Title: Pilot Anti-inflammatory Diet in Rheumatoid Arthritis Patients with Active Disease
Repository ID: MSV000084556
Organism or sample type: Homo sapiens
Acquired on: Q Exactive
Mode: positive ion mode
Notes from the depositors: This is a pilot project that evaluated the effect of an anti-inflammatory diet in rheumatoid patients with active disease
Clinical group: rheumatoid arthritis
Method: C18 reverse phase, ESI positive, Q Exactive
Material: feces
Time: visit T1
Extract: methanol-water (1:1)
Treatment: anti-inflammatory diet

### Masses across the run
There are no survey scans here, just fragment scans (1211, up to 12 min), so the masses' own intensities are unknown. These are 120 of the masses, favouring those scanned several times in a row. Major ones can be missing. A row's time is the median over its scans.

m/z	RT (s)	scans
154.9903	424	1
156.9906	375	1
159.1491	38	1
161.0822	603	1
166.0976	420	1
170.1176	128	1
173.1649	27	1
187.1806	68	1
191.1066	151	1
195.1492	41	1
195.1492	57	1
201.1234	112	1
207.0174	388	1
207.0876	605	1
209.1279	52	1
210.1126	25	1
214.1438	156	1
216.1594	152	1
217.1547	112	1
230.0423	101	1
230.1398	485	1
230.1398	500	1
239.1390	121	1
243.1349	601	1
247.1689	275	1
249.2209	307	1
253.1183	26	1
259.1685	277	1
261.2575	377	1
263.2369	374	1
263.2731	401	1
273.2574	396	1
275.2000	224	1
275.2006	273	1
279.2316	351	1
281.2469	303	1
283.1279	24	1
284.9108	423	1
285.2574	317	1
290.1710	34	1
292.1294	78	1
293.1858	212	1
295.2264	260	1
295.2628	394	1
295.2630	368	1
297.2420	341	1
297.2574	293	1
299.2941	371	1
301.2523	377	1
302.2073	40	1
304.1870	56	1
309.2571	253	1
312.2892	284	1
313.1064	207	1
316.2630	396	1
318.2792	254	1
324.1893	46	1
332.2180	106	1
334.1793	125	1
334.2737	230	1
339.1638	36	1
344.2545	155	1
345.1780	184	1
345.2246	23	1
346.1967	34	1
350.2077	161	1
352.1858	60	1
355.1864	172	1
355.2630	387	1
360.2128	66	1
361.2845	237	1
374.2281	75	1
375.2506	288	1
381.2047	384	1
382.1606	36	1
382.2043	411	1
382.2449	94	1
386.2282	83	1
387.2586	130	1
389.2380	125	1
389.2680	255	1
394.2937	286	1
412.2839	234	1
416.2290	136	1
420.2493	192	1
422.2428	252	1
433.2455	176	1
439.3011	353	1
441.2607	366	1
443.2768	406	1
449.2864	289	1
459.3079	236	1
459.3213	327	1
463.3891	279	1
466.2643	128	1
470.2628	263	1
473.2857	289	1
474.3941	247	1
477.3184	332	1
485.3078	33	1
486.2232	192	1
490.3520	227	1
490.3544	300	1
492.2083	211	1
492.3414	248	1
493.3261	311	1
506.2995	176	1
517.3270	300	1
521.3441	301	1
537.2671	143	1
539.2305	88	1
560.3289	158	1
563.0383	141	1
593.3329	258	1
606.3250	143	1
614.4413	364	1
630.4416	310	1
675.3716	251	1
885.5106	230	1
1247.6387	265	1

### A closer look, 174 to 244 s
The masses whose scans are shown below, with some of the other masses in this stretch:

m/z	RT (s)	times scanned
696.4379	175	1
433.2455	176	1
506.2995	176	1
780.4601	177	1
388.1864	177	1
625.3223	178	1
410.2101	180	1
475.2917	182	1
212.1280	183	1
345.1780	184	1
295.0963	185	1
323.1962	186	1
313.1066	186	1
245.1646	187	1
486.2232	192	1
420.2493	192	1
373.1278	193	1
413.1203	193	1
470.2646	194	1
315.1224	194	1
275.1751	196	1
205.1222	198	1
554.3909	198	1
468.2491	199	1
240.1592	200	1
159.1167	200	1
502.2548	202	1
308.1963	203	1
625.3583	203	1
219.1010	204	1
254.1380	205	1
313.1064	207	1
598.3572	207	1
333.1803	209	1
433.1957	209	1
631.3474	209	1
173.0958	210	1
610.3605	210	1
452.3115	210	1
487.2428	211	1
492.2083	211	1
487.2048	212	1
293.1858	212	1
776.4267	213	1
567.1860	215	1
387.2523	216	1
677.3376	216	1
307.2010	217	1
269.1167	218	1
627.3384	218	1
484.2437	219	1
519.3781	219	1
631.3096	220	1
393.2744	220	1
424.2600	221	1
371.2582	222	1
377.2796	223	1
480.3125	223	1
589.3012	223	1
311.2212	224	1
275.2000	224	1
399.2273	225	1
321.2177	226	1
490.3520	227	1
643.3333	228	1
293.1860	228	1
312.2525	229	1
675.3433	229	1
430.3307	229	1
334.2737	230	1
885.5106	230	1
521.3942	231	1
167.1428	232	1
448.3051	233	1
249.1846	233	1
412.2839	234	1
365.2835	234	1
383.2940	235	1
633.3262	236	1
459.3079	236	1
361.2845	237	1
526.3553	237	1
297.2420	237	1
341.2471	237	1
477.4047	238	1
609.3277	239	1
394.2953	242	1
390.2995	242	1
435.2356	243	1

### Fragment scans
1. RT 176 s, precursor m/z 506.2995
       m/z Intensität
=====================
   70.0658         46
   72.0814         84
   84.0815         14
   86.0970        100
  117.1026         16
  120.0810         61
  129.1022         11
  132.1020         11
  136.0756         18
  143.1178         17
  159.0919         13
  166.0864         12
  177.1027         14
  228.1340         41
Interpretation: Fragments with one fitting formula: 159.0919 C10H11N2+, 132.1020 C6H14NO2+, 120.0810 C8H10N+, 117.1026 C5H13N2O+, 86.0970 C5H12N+, 84.0815 C5H10N+, 72.0814 C4H10N+, 70.0658 C4H8N+. Often a marker: 120.0810 (phenylalanine immonium), 86.0970 (leucine or isoleucine immonium), 70.0658 (proline immonium); isomers are possible. No confident formula. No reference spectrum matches.

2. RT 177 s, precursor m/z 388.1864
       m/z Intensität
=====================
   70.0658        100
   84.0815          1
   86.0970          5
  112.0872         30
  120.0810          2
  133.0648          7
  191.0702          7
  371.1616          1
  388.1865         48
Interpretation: Best formula C20H25N3O5 as [M+H]+; not identified further.
Peaks: 70.0658 C4H8N+; 86.0970 C5H12N+; 112.0872 C5H10N3+; 133.0648 C9H9O+; 191.0702 C11H11O3+ (loss of C9H15N3O2); 388.1865 C20H26N3O5+ precursor

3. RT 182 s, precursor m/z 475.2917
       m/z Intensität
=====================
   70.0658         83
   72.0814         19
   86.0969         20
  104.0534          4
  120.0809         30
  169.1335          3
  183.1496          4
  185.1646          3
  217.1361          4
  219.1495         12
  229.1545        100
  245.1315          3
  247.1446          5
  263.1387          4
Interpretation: Likely formula C25H38N4O5 ([M+H]+, ion C25H39N4O5+). Estimated probability 0.96. Likely class: Polypeptides.
Possible structures for C25H38N4O5 [M+H]+ (probability): CCC(C)C(NC(=O)C1CCCN1C(=O)C(Cc1ccccc1)NC(=O)C(N)C(C)C)C(=O)O (in silico), p=0.13; CC(C)CC(NC(=O)C1CCCN1C(=O)C(Cc1ccccc1)NC(=O)C(N)C(C)C)C(=O)O (in silico), p=0.05; none of these, p=0.82
Peaks: 70.0658 C4H8N+; 72.0814 C4H10N+; 86.0969 C5H12N+; 120.0809 C8H10N+; 219.1495 C13H19N2O+; 229.1545 C11H21N2O3+; 247.1446 C14H19N2O2+

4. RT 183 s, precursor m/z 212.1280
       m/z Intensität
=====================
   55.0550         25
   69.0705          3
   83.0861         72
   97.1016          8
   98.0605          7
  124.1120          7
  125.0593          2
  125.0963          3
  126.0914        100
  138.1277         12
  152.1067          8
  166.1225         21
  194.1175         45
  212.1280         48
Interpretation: Ion formula C11H18NO3+; adduct and structure open. Estimated probability 1.00.
Peaks: 55.0550 C4H7+ (loss of C7H11NO3); 83.0861 C6H11+ (loss of C5H7NO3); 97.1016 C7H13+ (loss of C4H5NO3); 98.0605 C5H8NO+ (loss of C6H10O2); 124.1120 C8H14N+ (loss of C3H4O3); 126.0914 C7H12NO+ (loss of C4H6O2); 138.1277 C9H16N+ (loss of C2H2O3); 152.1067 C9H14NO+ (loss of C2H4O2); 166.1225 C10H16NO+ (loss of CH2O2); 194.1175 C11H16NO2+ (loss of H2O); 212.1280 C11H18NO3+ precursor

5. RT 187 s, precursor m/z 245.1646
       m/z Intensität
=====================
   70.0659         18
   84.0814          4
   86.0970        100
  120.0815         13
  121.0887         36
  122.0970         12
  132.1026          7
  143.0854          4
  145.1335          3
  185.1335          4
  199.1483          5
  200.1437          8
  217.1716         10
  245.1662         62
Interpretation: Best ion formula, uncertain: C15H21N2O+. Estimated probability 0.82.
Peaks: 70.0659 C4H8N+ (loss of C11H13NO); 84.0814 C5H10N+ (loss of C10H11NO); 86.0970 C5H12N+ (loss of C10H9NO); 120.0815 C8H10N+ (loss of C7H11NO); 121.0887 C8H11N+•; 122.0970 C8H12N+ (loss of C7H9NO); 185.1335 C14H17+ (loss of CH4N2O); 200.1437 C14H18N+ (loss of CH3NO); 245.1662 C15H21N2O+ precursor

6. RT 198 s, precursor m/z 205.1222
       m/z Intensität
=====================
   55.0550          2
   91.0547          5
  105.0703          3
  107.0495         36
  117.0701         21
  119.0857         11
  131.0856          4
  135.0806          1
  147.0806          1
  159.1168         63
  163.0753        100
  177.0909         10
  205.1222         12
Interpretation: Ion formula C13H17O2+; adduct and structure open. Estimated probability 1.00. Likely class: Phenylpropanoic acids.
Peaks: 91.0547 C7H7+ (loss of C6H10O2); 107.0495 C7H7O+ (loss of C6H10O); 117.0701 C9H9+ (loss of C4H8O2); 119.0857 C9H11+ (loss of C4H6O2); 131.0856 C10H11+ (loss of C3H6O2); 159.1168 C12H15+ (loss of CH2O2); 163.0753 C10H11O2+ (loss of C3H6); 177.0909 C11H13O2+ (loss of C2H4); 205.1222 C13H17O2+ precursor

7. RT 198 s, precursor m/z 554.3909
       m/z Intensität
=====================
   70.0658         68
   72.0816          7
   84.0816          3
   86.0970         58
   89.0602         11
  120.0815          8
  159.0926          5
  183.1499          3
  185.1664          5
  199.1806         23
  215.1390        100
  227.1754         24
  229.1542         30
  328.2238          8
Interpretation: Likely formula C28H51N5O6 ([M+H]+, ion C28H52N5O6+). Estimated probability 0.97. Likely class: Polypeptides.
Peaks: 70.0658 C4H8N+; 72.0816 C4H10N+; 86.0970 C5H12N+; 120.0815 C8H10N+; 159.0926 C10H11N2+; 199.1806 C11H23N2O+; 215.1390 C10H19N2O3+; 227.1754 C12H23N2O2+; 229.1542 C11H21N2O3+; 328.2238 C16H30N3O4+

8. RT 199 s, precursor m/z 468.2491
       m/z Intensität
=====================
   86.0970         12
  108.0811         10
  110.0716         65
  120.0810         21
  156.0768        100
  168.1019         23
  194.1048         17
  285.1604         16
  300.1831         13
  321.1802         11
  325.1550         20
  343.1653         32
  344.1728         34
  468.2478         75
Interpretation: Best formula C26H33N3O5 as [M+H]+; not identified further.
Peaks: 86.0970 C5H12N+; 108.0811 C7H10N+; 110.0716 C5H8N3+; 120.0810 C8H10N+; 156.0768 C6H10N3O2+; 168.1019 C9H14NO2+; 194.1048 C10H14N2O2+•; 285.1604 C17H21N2O2+ (loss of C9H13NO3); 300.1831 C18H24N2O2+•; 321.1802 C17H25N2O4+ (loss of C9H9NO); 325.1550 C19H21N2O3+ (loss of C7H13NO2); 343.1653 C19H23N2O4+ (loss of C7H11NO); 344.1728 C19H24N2O4+•; 468.2478 C26H34N3O5+ precursor

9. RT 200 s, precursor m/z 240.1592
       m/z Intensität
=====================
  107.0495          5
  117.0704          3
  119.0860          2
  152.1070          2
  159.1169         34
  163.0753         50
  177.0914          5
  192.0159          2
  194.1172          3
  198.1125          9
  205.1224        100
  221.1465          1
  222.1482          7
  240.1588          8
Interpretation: [M+NH4]+ of C13H18O3, probably 2-Hydroxyibuprofen, CC(C(=O)O)c1ccc(CC(C)(C)O)cc1. Estimated probability 0.81. Likely class: Phenylpropanoic acids.
Possible structures for C13H18O3 [M+NH4]+ (probability): 2-Hydroxyibuprofen, CC(C(=O)O)c1ccc(CC(C)(C)O)cc1, p=0.81; none of these, p=0.19
Peaks: 107.0495 C7H7O+ (loss of C6H15NO2); 159.1169 C12H15+; 163.0753 C10H11O2+ (piece *Cc1ccc(C(C)C(=O)O)cc1); 177.0914 C11H13O2+; 198.1125 C10H16NO3+ (loss of C3H6); 205.1224 C13H17O2+ (loss of H2O + NH3); 222.1482 C13H20NO2+ (loss of H2O); 240.1588 C13H22NO3+ precursor

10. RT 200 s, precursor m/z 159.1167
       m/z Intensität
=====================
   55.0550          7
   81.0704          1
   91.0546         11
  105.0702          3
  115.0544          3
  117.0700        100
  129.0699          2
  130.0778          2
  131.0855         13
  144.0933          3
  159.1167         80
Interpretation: Ion formula C12H15+; adduct and structure open. May be an in-source fragment. Estimated probability 0.99.
Peaks: 55.0550 C4H7+ (loss of C8H8); 91.0546 C7H7+ (loss of C5H8); 117.0700 C9H9+ (loss of C3H6); 131.0855 C10H11+ (loss of C2H4); 159.1167 C12H15+ precursor

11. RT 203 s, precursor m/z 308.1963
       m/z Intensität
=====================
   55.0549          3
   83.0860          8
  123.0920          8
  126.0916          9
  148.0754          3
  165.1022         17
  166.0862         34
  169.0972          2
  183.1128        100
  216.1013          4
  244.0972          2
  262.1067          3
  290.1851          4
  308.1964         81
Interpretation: Best ion formula, uncertain: C16H26N3O3+. Estimated probability 0.66.
Peaks: 83.0860 C6H11+; 123.0920 C7H11N2+ (loss of C9H15NO3); 126.0916 C7H12NO+ (loss of C9H14N2O2); 165.1022 C9H13N2O+ (loss of C7H13NO2); 166.0862 C9H12NO2+ (loss of C7H14N2O); 183.1128 C9H15N2O2+ (loss of C7H11NO); 216.1013 C13H14NO2+; 308.1964 C16H26N3O3+ precursor

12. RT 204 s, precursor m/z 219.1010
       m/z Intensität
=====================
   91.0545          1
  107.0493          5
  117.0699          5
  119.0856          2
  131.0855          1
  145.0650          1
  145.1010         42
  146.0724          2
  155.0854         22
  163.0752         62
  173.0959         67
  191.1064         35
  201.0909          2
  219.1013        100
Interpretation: Ion formula C13H15O3+; adduct and structure open. Estimated probability 1.00. Likely class: Phenylpropanoic acids.
Peaks: 107.0493 C7H7O+ (loss of C6H8O2); 117.0699 C9H9+ (loss of C4H6O3); 145.1010 C11H13+ (loss of C2H2O3); 155.0854 C12H11+ (loss of CH2O2 + H2O); 163.0752 C10H11O2+ (loss of C3H4O); 173.0959 C12H13O+ (loss of CH2O2); 191.1064 C12H15O2+ (loss of CO); 219.1013 C13H15O3+ precursor

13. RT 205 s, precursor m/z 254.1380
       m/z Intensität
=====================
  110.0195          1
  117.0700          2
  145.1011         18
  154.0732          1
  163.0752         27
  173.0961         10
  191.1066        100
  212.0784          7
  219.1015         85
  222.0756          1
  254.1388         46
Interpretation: Ibuprofen carboxy acid, CC(Cc1ccc(C(C)C(=O)O)cc1)C(=O)O; C13H16O4, [M+NH4]+. No standard was run. Estimated probability 0.91. Likely class: Phenylpropanoic acids.
Possible structures for C13H16O4 [M+NH4]+ (probability): Ibuprofen carboxy acid, CC(Cc1ccc(C(C)C(=O)O)cc1)C(=O)O, p=0.91; none of these, p=0.09
Peaks: 145.1011 C11H13+ (loss of C2H7NO4); 163.0752 C10H11O2+ (loss of C3H9NO2); 173.0961 C12H13O+; 191.1066 C12H15O2+ (loss of CH5NO2); 219.1015 C13H15O3+ (loss of H2O + NH3); 254.1388 C13H20NO4+ precursor

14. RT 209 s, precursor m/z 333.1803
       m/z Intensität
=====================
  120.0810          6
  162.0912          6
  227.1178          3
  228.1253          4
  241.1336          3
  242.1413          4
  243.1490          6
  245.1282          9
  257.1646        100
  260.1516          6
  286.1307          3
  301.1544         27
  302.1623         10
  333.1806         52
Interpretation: Likely formula C18H24N2O4 ([M+H]+, ion C18H25N2O4+). Estimated probability 0.98.
Peaks: 120.0810 C8H10N+; 162.0912 C10H12NO+ (loss of C8H13NO3); 243.1490 C15H19N2O+ (loss of C3H6O3); 245.1282 C14H17N2O2+ (loss of C4H8O2); 257.1646 C16H21N2O+ (loss of C2H4O3); 301.1544 C17H21N2O3+ (loss of CH4O); 333.1806 C18H25N2O4+ precursor

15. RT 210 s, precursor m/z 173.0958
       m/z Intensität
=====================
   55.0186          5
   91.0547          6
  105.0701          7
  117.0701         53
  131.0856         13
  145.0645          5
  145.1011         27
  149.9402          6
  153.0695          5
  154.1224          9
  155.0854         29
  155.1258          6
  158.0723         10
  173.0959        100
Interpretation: Ion formula C12H13O+; adduct and structure open. Estimated probability 1.00.
Peaks: 55.0186 C3H3O+ (loss of C9H10); 91.0547 C7H7+ (loss of C5H6O); 105.0701 C8H9+ (loss of C4H4O); 117.0701 C9H9+ (loss of C3H4O); 131.0856 C10H11+ (loss of C2H2O); 145.0645 C10H9O+ (loss of C2H4); 145.1011 C11H13+ (loss of CO); 155.0854 C12H11+ (loss of H2O); 158.0723 C11H10O+•; 173.0959 C12H13O+ precursor

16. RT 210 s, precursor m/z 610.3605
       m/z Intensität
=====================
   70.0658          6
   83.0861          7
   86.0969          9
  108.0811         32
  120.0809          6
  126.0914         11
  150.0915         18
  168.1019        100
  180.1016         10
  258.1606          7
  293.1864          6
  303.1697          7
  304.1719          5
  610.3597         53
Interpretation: Best ion formula, uncertain: C33H48N5O6+. Estimated probability 0.73. Likely class: Tetrapyrroles and derivatives.
Peaks: 70.0658 C4H8N+; 83.0861 C6H11+; 86.0969 C5H12N+; 108.0811 C7H10N+; 120.0809 C8H10N+; 126.0914 C7H12NO+; 150.0915 C9H12NO+; 168.1019 C9H14NO2+; 180.1016 C10H14NO2+; 258.1606 C15H20N3O+; 293.1864 C16H25N2O3+; 610.3597 C33H48N5O6+ precursor

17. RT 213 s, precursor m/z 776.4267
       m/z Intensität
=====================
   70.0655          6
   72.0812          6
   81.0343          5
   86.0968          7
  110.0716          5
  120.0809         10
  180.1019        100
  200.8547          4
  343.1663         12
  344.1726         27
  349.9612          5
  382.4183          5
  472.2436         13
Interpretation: Fragments with one fitting formula: 120.0809 C8H10N+, 110.0716 C5H8N3+, 86.0968 C5H12N+, 81.0343 C5H5O+, 72.0812 C4H10N+, 70.0655 C4H8N+. No confident formula. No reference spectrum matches.

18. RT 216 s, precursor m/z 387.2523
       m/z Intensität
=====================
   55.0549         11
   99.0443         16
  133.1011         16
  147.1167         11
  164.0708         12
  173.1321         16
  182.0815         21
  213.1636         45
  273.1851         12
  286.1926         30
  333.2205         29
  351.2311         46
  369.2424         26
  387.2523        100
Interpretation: The ion is best explained as C24H35O4+.
Peaks: 55.0549 C4H7+; 99.0443 C5H7O2+; 133.1011 C10H13+; 147.1167 C11H15+; 173.1321 C13H17+; 213.1636 C16H21+ (loss of C8H14O4); 273.1851 C18H25O2+ (loss of C6H10O2); 286.1926 C19H26O2+•; 333.2205 C24H29O+ (loss of 3 H2O); 351.2311 C24H31O2+ (loss of 2 H2O); 369.2424 C24H33O3+ (loss of H2O); 387.2523 C24H35O4+ precursor

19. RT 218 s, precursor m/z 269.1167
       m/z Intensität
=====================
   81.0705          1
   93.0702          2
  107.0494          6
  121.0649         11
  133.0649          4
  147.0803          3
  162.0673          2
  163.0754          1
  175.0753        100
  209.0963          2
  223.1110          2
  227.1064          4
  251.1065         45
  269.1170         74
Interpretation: Ion formula C17H17O3+; adduct and structure open. Estimated probability 1.00.
Peaks: 107.0494 C7H7O+ (loss of C10H10O2); 121.0649 C8H9O+ (loss of C9H8O2); 175.0753 C11H11O2+ (loss of C6H6O); 251.1065 C17H15O2+ (loss of H2O); 269.1170 C17H17O3+ precursor

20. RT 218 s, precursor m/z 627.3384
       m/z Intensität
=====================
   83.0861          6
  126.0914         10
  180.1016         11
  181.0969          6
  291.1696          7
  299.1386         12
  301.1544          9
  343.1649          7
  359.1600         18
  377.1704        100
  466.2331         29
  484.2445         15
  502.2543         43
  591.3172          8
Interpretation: Likely formula C33H46N4O8 ([M+H]+, ion C33H47N4O8+). Estimated probability 0.92. Likely class: Tetrapyrroles and derivatives.
Peaks: 83.0861 C6H11+; 126.0914 C7H12NO+; 180.1016 C10H14NO2+; 181.0969 C9H13N2O2+; 291.1696 C16H23N2O3+; 299.1386 C17H19N2O3+; 301.1544 C17H21N2O3+; 343.1649 C19H23N2O4+; 359.1600 C19H23N2O5+; 377.1704 C19H25N2O6+; 466.2331 C26H32N3O5+ (loss of C7H15NO3); 484.2445 C26H34N3O6+ (loss of C7H13NO2); 502.2543 C26H36N3O7+ (loss of C7H11NO); 591.3172 C33H43N4O6+ (loss of 2 H2O)

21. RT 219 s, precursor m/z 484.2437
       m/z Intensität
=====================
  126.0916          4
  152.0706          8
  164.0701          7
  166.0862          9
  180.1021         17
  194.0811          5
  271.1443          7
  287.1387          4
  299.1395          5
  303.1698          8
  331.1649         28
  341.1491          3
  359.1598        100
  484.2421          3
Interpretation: Likely formula C26H33N3O6 ([M+H]+, ion C26H34N3O6+). Estimated probability 0.92. Likely class: Tetrapyrroles and derivatives.
Peaks: 152.0706 C8H10NO2+; 164.0701 C9H10NO2+; 166.0862 C9H12NO2+; 180.1021 C10H14NO2+; 194.0811 C10H12NO3+; 271.1443 C16H19N2O2+; 299.1395 C17H19N2O3+ (loss of C9H15NO3); 303.1698 C17H23N2O3+ (loss of C9H11NO3); 331.1649 C18H23N2O4+ (loss of C8H11NO2); 359.1598 C19H23N2O5+ (loss of C7H11NO); 484.2421 C26H34N3O6+ precursor

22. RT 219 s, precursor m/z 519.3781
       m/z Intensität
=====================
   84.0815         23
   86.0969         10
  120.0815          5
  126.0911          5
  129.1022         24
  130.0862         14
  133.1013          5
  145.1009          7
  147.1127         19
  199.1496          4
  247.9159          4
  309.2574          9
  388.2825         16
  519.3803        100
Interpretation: Likely formula C30H50N2O5 ([M+H]+, ion C30H51N2O5+). Estimated probability 0.77. Likely class: Steroids and steroid derivatives.
Possible structures for C30H50N2O5 [M+H]+ (probability): CC(CCC(=O)NC(CCCCN)C(=O)O)C1CCC2C3CCC4CC(O)CCC4(C)C3CC(=O)C12C (in silico), p=0.11; CC(=CCC(=O)NC(CCCCN)C(=O)O)C1CCC2C3C(O)CC4CC(O)CCC4(C)C3CCC12C (in silico), p=0.06; CC(CCC(=O)NC(CCCCN)C(=O)O)C12CCC3C4C(O)CC5CC(O)CCC5(C)C4CCC31C2, p=0.04; none of these, p=0.79
Peaks: 84.0815 C5H10N+; 86.0969 C5H12N+; 120.0815 C8H10N+; 126.0911 C7H12NO+; 129.1022 C6H13N2O+; 130.0862 C6H12NO2+; 133.1013 C10H13+; 145.1009 C11H13+; 147.1127 C6H15N2O2+; 309.2574 C23H33+; 519.3803 C30H51N2O5+ precursor

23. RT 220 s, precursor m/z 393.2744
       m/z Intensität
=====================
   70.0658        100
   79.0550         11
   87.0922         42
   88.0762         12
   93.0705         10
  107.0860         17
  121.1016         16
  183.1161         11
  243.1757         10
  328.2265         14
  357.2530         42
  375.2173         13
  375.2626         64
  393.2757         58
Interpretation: Likely formula C22H36N2O4 ([M+H]+, ion C22H37N2O4+). Estimated probability 0.83.
Peaks: 70.0658 C4H8N+; 79.0550 C6H7+; 87.0922 C4H11N2+; 88.0762 C4H10NO+; 93.0705 C7H9+; 107.0860 C8H11+; 121.1016 C9H13+; 183.1161 C14H15+; 243.1757 C17H23O+ (loss of C5H14N2O3); 328.2265 C21H30NO2+; 357.2530 C22H33N2O2+ (loss of 2 H2O); 393.2757 C22H37N2O4+ precursor

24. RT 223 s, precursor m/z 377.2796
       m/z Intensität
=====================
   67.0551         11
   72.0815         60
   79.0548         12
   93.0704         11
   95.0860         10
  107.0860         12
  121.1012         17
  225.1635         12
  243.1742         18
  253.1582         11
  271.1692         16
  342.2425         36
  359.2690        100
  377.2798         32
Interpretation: Likely formula C22H36N2O3 ([M+H]+, ion C22H37N2O3+). Estimated probability 0.94.
Peaks: 67.0551 C5H7+; 72.0815 C4H10N+; 79.0548 C6H7+; 93.0704 C7H9+; 95.0860 C7H11+; 107.0860 C8H11+; 121.1012 C9H13+; 243.1742 C17H23O+ (loss of C5H14N2O2); 342.2425 C22H32NO2+ (loss of H2O + NH3); 359.2690 C22H35N2O2+ (loss of H2O); 377.2798 C22H37N2O3+ precursor

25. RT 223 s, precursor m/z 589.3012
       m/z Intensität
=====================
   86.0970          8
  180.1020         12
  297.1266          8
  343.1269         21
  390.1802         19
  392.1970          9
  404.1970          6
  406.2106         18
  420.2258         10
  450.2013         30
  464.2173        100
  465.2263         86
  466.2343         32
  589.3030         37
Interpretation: Likely formula C33H40N4O6 ([M+H]+, ion C33H41N4O6+). Estimated probability 0.95. Likely class: Tetrapyrroles and derivatives.
Possible structures for C33H40N4O6 [M+H]+ (probability): CCC1=C(C)C(=CC2=NC(=Cc3[nH]c(CC4NC(=O)C(C)=C4CC)c(C)c3CCC(=O)O)C(CCC(=O)O)=C2C)NC1=O (in silico), p=0.14; none of these, p=0.86
Peaks: 86.0970 C5H12N+; 180.1020 C10H14NO2+; 390.1802 C23H24N3O3+ (loss of C10H17NO3); 392.1970 C23H26N3O3+ (loss of C10H15NO3); 404.1970 C24H26N3O3+ (loss of C9H15NO3); 406.2106 C21H30N2O6+•; 450.2013 C25H28N3O5+ (loss of C8H13NO); 464.2173 C26H30N3O5+ (loss of C7H11NO); 466.2343 C26H32N3O5+ (loss of C7H9NO); 589.3030 C33H41N4O6+ precursor

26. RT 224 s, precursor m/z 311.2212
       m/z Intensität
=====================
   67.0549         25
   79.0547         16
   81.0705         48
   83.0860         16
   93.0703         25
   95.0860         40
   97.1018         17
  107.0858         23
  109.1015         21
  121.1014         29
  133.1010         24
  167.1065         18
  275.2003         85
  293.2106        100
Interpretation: Ion formula C18H31O4+; adduct and structure open. Estimated probability 1.00. Likely class: Fatty Acyls.
Peaks: 67.0549 C5H7+; 79.0547 C6H7+; 81.0705 C6H9+; 83.0860 C6H11+; 93.0703 C7H9+; 95.0860 C7H11+; 97.1018 C7H13+; 107.0858 C8H11+; 109.1015 C8H13+; 121.1014 C9H13+ (loss of C9H18O4); 133.1010 C10H13+ (loss of C8H18O4); 167.1065 C10H15O2+ (loss of C8H16O2); 275.2003 C18H27O2+ (loss of 2 H2O); 293.2106 C18H29O3+ (loss of H2O)

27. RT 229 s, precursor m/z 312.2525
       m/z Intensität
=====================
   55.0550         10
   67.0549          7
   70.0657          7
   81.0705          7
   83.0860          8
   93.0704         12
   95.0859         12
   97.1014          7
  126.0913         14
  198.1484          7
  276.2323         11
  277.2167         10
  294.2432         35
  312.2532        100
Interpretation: Ion formula C18H34NO3+; adduct and structure open. Estimated probability 0.98.
Peaks: 55.0550 C4H7+; 67.0549 C5H7+; 70.0657 C4H8N+; 81.0705 C6H9+; 83.0860 C6H11+; 93.0704 C7H9+; 95.0859 C7H11+; 97.1014 C7H13+; 126.0913 C7H12NO+ (loss of C11H22O2); 198.1484 C11H20NO2+ (loss of C7H14O); 276.2323 C18H30NO+ (loss of 2 H2O); 277.2167 C18H29O2+ (loss of H2O + NH3); 294.2432 C18H32NO2+ (loss of H2O); 312.2532 C18H34NO3+ precursor

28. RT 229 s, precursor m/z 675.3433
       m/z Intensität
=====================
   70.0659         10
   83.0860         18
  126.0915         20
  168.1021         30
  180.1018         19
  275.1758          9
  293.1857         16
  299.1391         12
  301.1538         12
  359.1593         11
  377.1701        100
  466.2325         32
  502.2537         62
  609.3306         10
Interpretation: Fragments with one fitting formula: 126.0915 C7H12NO+, 83.0860 C6H11+, 70.0659 C4H8N+. No confident formula. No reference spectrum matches.

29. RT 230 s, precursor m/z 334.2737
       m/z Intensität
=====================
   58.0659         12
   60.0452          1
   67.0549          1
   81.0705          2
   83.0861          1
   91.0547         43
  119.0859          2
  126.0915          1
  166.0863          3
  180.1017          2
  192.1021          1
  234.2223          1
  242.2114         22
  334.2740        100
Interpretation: Likely formula C21H36NO2 ([M]+, ion C21H36NO2+). Estimated probability 0.95. Likely class: Benzene and substituted derivatives.
Possible structures for C21H36NO2 [M]+ (probability): C[N+](C)(CCCCCCCCCCCC(=O)O)Cc1ccccc1 (in silico), p=0.20; none of these, p=0.80
Peaks: 58.0659 C3H8N+; 81.0705 C6H9+; 91.0547 C7H7+; 119.0859 C9H11+; 166.0863 C9H12NO2+ (loss of C12H24); 180.1017 C10H14NO2+ (loss of C11H22); 242.2114 C14H28NO2+ (loss of C7H8); 334.2740 C21H36NO2+ precursor

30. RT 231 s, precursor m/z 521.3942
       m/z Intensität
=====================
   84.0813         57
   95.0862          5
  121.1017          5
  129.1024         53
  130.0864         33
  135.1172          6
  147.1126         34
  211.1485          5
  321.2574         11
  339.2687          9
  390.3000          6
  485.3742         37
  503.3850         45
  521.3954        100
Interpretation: Likely formula C30H52N2O5 ([M+H]+, ion C30H53N2O5+). Estimated probability 0.97. Likely class: Steroids and steroid derivatives.
Peaks: 84.0813 C5H10N+; 95.0862 C7H11+; 121.1017 C9H13+; 129.1024 C6H13N2O+; 130.0864 C6H12NO2+; 135.1172 C10H15+; 147.1126 C6H15N2O2+; 211.1485 C16H19+; 390.3000 C24H40NO3+ (loss of C6H13NO2); 485.3742 C30H49N2O3+ (loss of 2 H2O); 503.3850 C30H51N2O4+ (loss of H2O); 521.3954 C30H53N2O5+ precursor

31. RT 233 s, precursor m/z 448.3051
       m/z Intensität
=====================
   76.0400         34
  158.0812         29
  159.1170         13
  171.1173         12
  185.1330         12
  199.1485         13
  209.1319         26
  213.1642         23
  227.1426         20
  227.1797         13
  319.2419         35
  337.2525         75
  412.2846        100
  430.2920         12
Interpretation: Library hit: glycocholic acid; C26H43NO6; [M+H-H2O]+; CC(CCC(=O)NCC(=O)O)C1CCC2C3C(O)CC4CC(O)CCC4(C)C3CC(O)C12C. Belongs to Lipids and lipid-like molecules > Steroids and steroid derivatives.
Peaks: 76.0400 C2H6NO2+; 158.0812 C7H12NO3+ (piece *C(C)CCC(=O)NCC(=O)O); 159.1170 C12H15+; 171.1173 C13H15+; 185.1330 C14H17+; 199.1485 C15H19+; 209.1319 C16H17+; 213.1642 C16H21+; 227.1426 C16H19O+; 227.1797 C17H23+; 319.2419 C24H31+; 337.2525 C24H33O+; 412.2846 C26H38NO3+ (loss of 2 H2O)

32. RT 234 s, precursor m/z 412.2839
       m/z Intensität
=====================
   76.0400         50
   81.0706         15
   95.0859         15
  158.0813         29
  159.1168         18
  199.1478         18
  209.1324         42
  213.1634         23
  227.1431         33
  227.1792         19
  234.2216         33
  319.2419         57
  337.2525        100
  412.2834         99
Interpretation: Ion formula C26H38NO3+; adduct and structure open. Estimated probability 0.99. Likely class: Steroids and steroid derivatives.
Peaks: 76.0400 C2H6NO2+; 81.0706 C6H9+; 95.0859 C7H11+; 158.0813 C7H12NO3+; 159.1168 C12H15+; 199.1478 C15H19+; 209.1324 C16H17+; 213.1634 C16H21+ (loss of C10H17NO3); 227.1431 C16H19O+ (loss of C10H19NO2); 227.1792 C17H23+ (loss of C9H15NO3); 234.2216 C16H28N+ (loss of C10H10O3); 319.2419 C24H31+ (loss of C2H7NO3); 337.2525 C24H33O+ (loss of C2H5NO2); 412.2834 C26H38NO3+ precursor

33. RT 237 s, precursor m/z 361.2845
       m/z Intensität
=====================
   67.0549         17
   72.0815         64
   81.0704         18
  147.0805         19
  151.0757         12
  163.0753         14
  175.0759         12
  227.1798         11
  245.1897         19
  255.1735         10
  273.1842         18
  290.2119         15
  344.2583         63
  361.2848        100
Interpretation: Ion formula C22H37N2O2+; adduct and structure open. Estimated probability 0.99.
Peaks: 67.0549 C5H7+; 72.0815 C4H10N+; 81.0704 C6H9+; 147.0805 C10H11O+; 151.0757 C9H11O2+; 163.0753 C10H11O2+ (loss of C12H26N2); 175.0759 C11H11O2+ (loss of C11H26N2); 227.1798 C17H23+ (loss of C5H14N2O2); 245.1897 C17H25O+ (loss of C5H12N2O); 273.1842 C18H25O2+ (loss of C4H12N2); 290.2119 C18H28NO2+ (loss of C4H9N); 344.2583 C22H34NO2+ (loss of NH3); 361.2848 C22H37N2O2+ precursor

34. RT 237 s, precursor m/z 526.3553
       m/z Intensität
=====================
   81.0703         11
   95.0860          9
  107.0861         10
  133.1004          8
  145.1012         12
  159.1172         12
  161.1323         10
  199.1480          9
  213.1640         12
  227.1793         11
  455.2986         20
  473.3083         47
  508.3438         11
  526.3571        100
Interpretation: Best ion formula, uncertain: C29H52NO5S+. Estimated probability 0.74. Likely class: Steroids and steroid derivatives.
Peaks: 81.0703 C6H9+; 95.0860 C7H11+; 107.0861 C8H11+; 133.1004 C10H13+; 145.1012 C11H13+; 159.1172 C12H15+; 161.1323 C12H17+; 199.1480 C15H19+; 213.1640 C16H21+; 227.1793 C17H23+; 455.2986 C29H43O2S+; 473.3083 C29H45O3S+ (loss of 2 H2O + NH3); 526.3571 C29H52NO5S+ precursor

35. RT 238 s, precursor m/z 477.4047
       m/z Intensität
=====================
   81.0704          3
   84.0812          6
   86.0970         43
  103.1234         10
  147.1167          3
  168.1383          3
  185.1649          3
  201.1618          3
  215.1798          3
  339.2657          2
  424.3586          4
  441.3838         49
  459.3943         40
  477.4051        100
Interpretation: Likely formula C29H52N2O3 ([M+H]+, ion C29H53N2O3+). Estimated probability 0.94. Likely class: Steroids and steroid derivatives.
Possible structures for C29H52N2O3 [M+H]+ (probability): CC(CCC(=O)NCCCCCN)C1CCC2C3CC(O)C4CC(O)CCC4(C)C3CCC12C (in silico), p=0.19; none of these, p=0.81
Peaks: 81.0704 C6H9+; 84.0812 C5H10N+; 86.0970 C5H12N+; 103.1234 C5H15N2+; 147.1167 C11H15+; 168.1383 C10H18NO+; 185.1649 C10H21N2O+; 215.1798 C16H23+; 339.2657 C19H35N2O3+ (loss of C10H18); 424.3586 C29H46NO+ (loss of 2 H2O + NH3); 441.3838 C29H49N2O+ (loss of 2 H2O); 459.3943 C29H51N2O2+ (loss of H2O); 477.4051 C29H53N2O3+ precursor

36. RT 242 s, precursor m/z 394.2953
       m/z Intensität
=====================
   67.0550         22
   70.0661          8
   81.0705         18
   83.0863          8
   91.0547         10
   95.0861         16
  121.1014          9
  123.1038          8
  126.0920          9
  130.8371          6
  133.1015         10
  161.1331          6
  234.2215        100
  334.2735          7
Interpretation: Best ion formula, uncertain: C23H40NO4+. Estimated probability 0.83.
Peaks: 67.0550 C5H7+; 70.0661 C4H8N+; 81.0705 C6H9+; 83.0863 C6H11+; 91.0547 C7H7+; 95.0861 C7H11+; 121.1014 C9H13+; 126.0920 C7H12NO+; 133.1015 C10H13+; 161.1331 C12H17+; 234.2215 C16H28N+ (loss of C7H12O4); 334.2735 C21H36NO2+ (loss of C2H4O2)

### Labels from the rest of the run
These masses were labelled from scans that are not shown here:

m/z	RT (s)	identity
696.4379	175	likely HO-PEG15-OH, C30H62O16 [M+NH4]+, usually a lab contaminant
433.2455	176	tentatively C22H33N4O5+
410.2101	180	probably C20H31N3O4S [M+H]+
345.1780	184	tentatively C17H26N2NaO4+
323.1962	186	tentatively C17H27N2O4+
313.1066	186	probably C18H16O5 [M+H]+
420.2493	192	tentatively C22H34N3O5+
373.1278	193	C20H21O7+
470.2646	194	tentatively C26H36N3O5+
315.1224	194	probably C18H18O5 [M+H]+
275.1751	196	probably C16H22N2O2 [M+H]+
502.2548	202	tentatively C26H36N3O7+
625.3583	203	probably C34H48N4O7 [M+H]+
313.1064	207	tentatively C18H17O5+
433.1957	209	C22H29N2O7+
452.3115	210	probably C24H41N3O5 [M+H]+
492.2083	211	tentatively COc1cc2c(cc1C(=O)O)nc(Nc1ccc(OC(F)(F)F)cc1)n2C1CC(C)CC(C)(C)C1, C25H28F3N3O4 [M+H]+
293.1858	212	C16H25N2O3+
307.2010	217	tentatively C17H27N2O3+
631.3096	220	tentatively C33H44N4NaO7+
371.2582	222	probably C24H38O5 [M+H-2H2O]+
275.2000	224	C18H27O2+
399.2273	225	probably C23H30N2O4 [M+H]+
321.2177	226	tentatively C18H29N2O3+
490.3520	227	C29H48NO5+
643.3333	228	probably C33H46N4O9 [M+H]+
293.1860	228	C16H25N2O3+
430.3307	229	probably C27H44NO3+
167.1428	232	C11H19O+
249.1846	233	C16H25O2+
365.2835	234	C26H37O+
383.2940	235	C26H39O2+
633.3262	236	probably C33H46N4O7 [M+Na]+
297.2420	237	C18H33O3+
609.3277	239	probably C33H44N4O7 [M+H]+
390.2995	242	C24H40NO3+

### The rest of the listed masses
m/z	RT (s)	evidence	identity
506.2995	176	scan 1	no label
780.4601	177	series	likely a PEG-type polymer or detergent, one of a series with steps of C2H4O
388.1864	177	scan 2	probably C20H25N3O5 [M+H]+
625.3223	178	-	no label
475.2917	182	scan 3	probably C25H38N4O5 [M+H]+
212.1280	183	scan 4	C11H18NO3+
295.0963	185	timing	probably [M+H-H2O]+ of the molecule that gives 313.1066 (C18H16O5)
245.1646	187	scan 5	tentatively C15H21N2O+
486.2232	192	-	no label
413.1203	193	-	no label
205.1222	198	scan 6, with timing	probably [M+H-H2O]+ of the molecule that gives 240.1592 (likely 2-Hydroxyibuprofen)
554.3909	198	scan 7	probably C28H51N5O6 [M+H]+
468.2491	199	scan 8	probably C26H33N3O5 [M+H]+
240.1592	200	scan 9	likely 2-Hydroxyibuprofen, C13H18O3 [M+NH4]+
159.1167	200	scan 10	C12H15+
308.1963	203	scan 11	tentatively C16H26N3O3+
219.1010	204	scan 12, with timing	probably [M+H-H2O]+ of the molecule that gives 254.1380 (Ibuprofen carboxy acid)
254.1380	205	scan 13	Ibuprofen carboxy acid, C13H16O4 [M+NH4]+
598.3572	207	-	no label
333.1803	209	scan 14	probably C18H24N2O4 [M+H]+
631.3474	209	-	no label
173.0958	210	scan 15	C12H13O+
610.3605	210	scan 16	tentatively C33H48N5O6+
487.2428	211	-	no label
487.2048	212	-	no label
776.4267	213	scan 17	no label
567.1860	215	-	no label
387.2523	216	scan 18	C24H35O4+
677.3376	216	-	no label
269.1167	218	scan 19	C17H17O3+
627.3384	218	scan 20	probably C33H46N4O8 [M+H]+
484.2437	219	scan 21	probably C26H33N3O6 [M+H]+
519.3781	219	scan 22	probably C30H50N2O5 [M+H]+
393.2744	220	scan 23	probably C22H36N2O4 [M+H]+
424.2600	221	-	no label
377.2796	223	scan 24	probably C22H36N2O3 [M+H]+
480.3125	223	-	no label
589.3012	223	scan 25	probably C33H40N4O6 [M+H]+
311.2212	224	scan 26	C18H31O4+
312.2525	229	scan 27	C18H34NO3+
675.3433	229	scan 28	no label
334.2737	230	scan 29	probably C21H36NO2 [M]+
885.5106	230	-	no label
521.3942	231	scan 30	probably C30H52N2O5 [M+H]+
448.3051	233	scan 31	putatively glycocholic acid, C26H43NO6 [M+H-H2O]+
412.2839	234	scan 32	C26H38NO3+
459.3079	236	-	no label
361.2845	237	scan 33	C22H37N2O2+
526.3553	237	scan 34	tentatively C29H52NO5S+
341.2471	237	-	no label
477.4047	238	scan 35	probably C29H52N2O3 [M+H]+
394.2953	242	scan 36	tentatively C23H40NO4+
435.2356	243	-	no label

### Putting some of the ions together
- At 186 s, 2 masses probably come from one molecule, C18H16O5: 313.1066 [M+H]+ and 295.0963 [M+H-H2O]+.
- At 200 s, 2 masses probably come from one molecule, likely 2-Hydroxyibuprofen (C13H18O3): 240.1592 [M+NH4]+ and 205.1222 [M+H-H2O]+.
- At 205 s, 2 masses probably come from one molecule, Ibuprofen carboxy acid (C13H16O4): 254.1380 [M+NH4]+ and 219.1010 [M+H-H2O]+.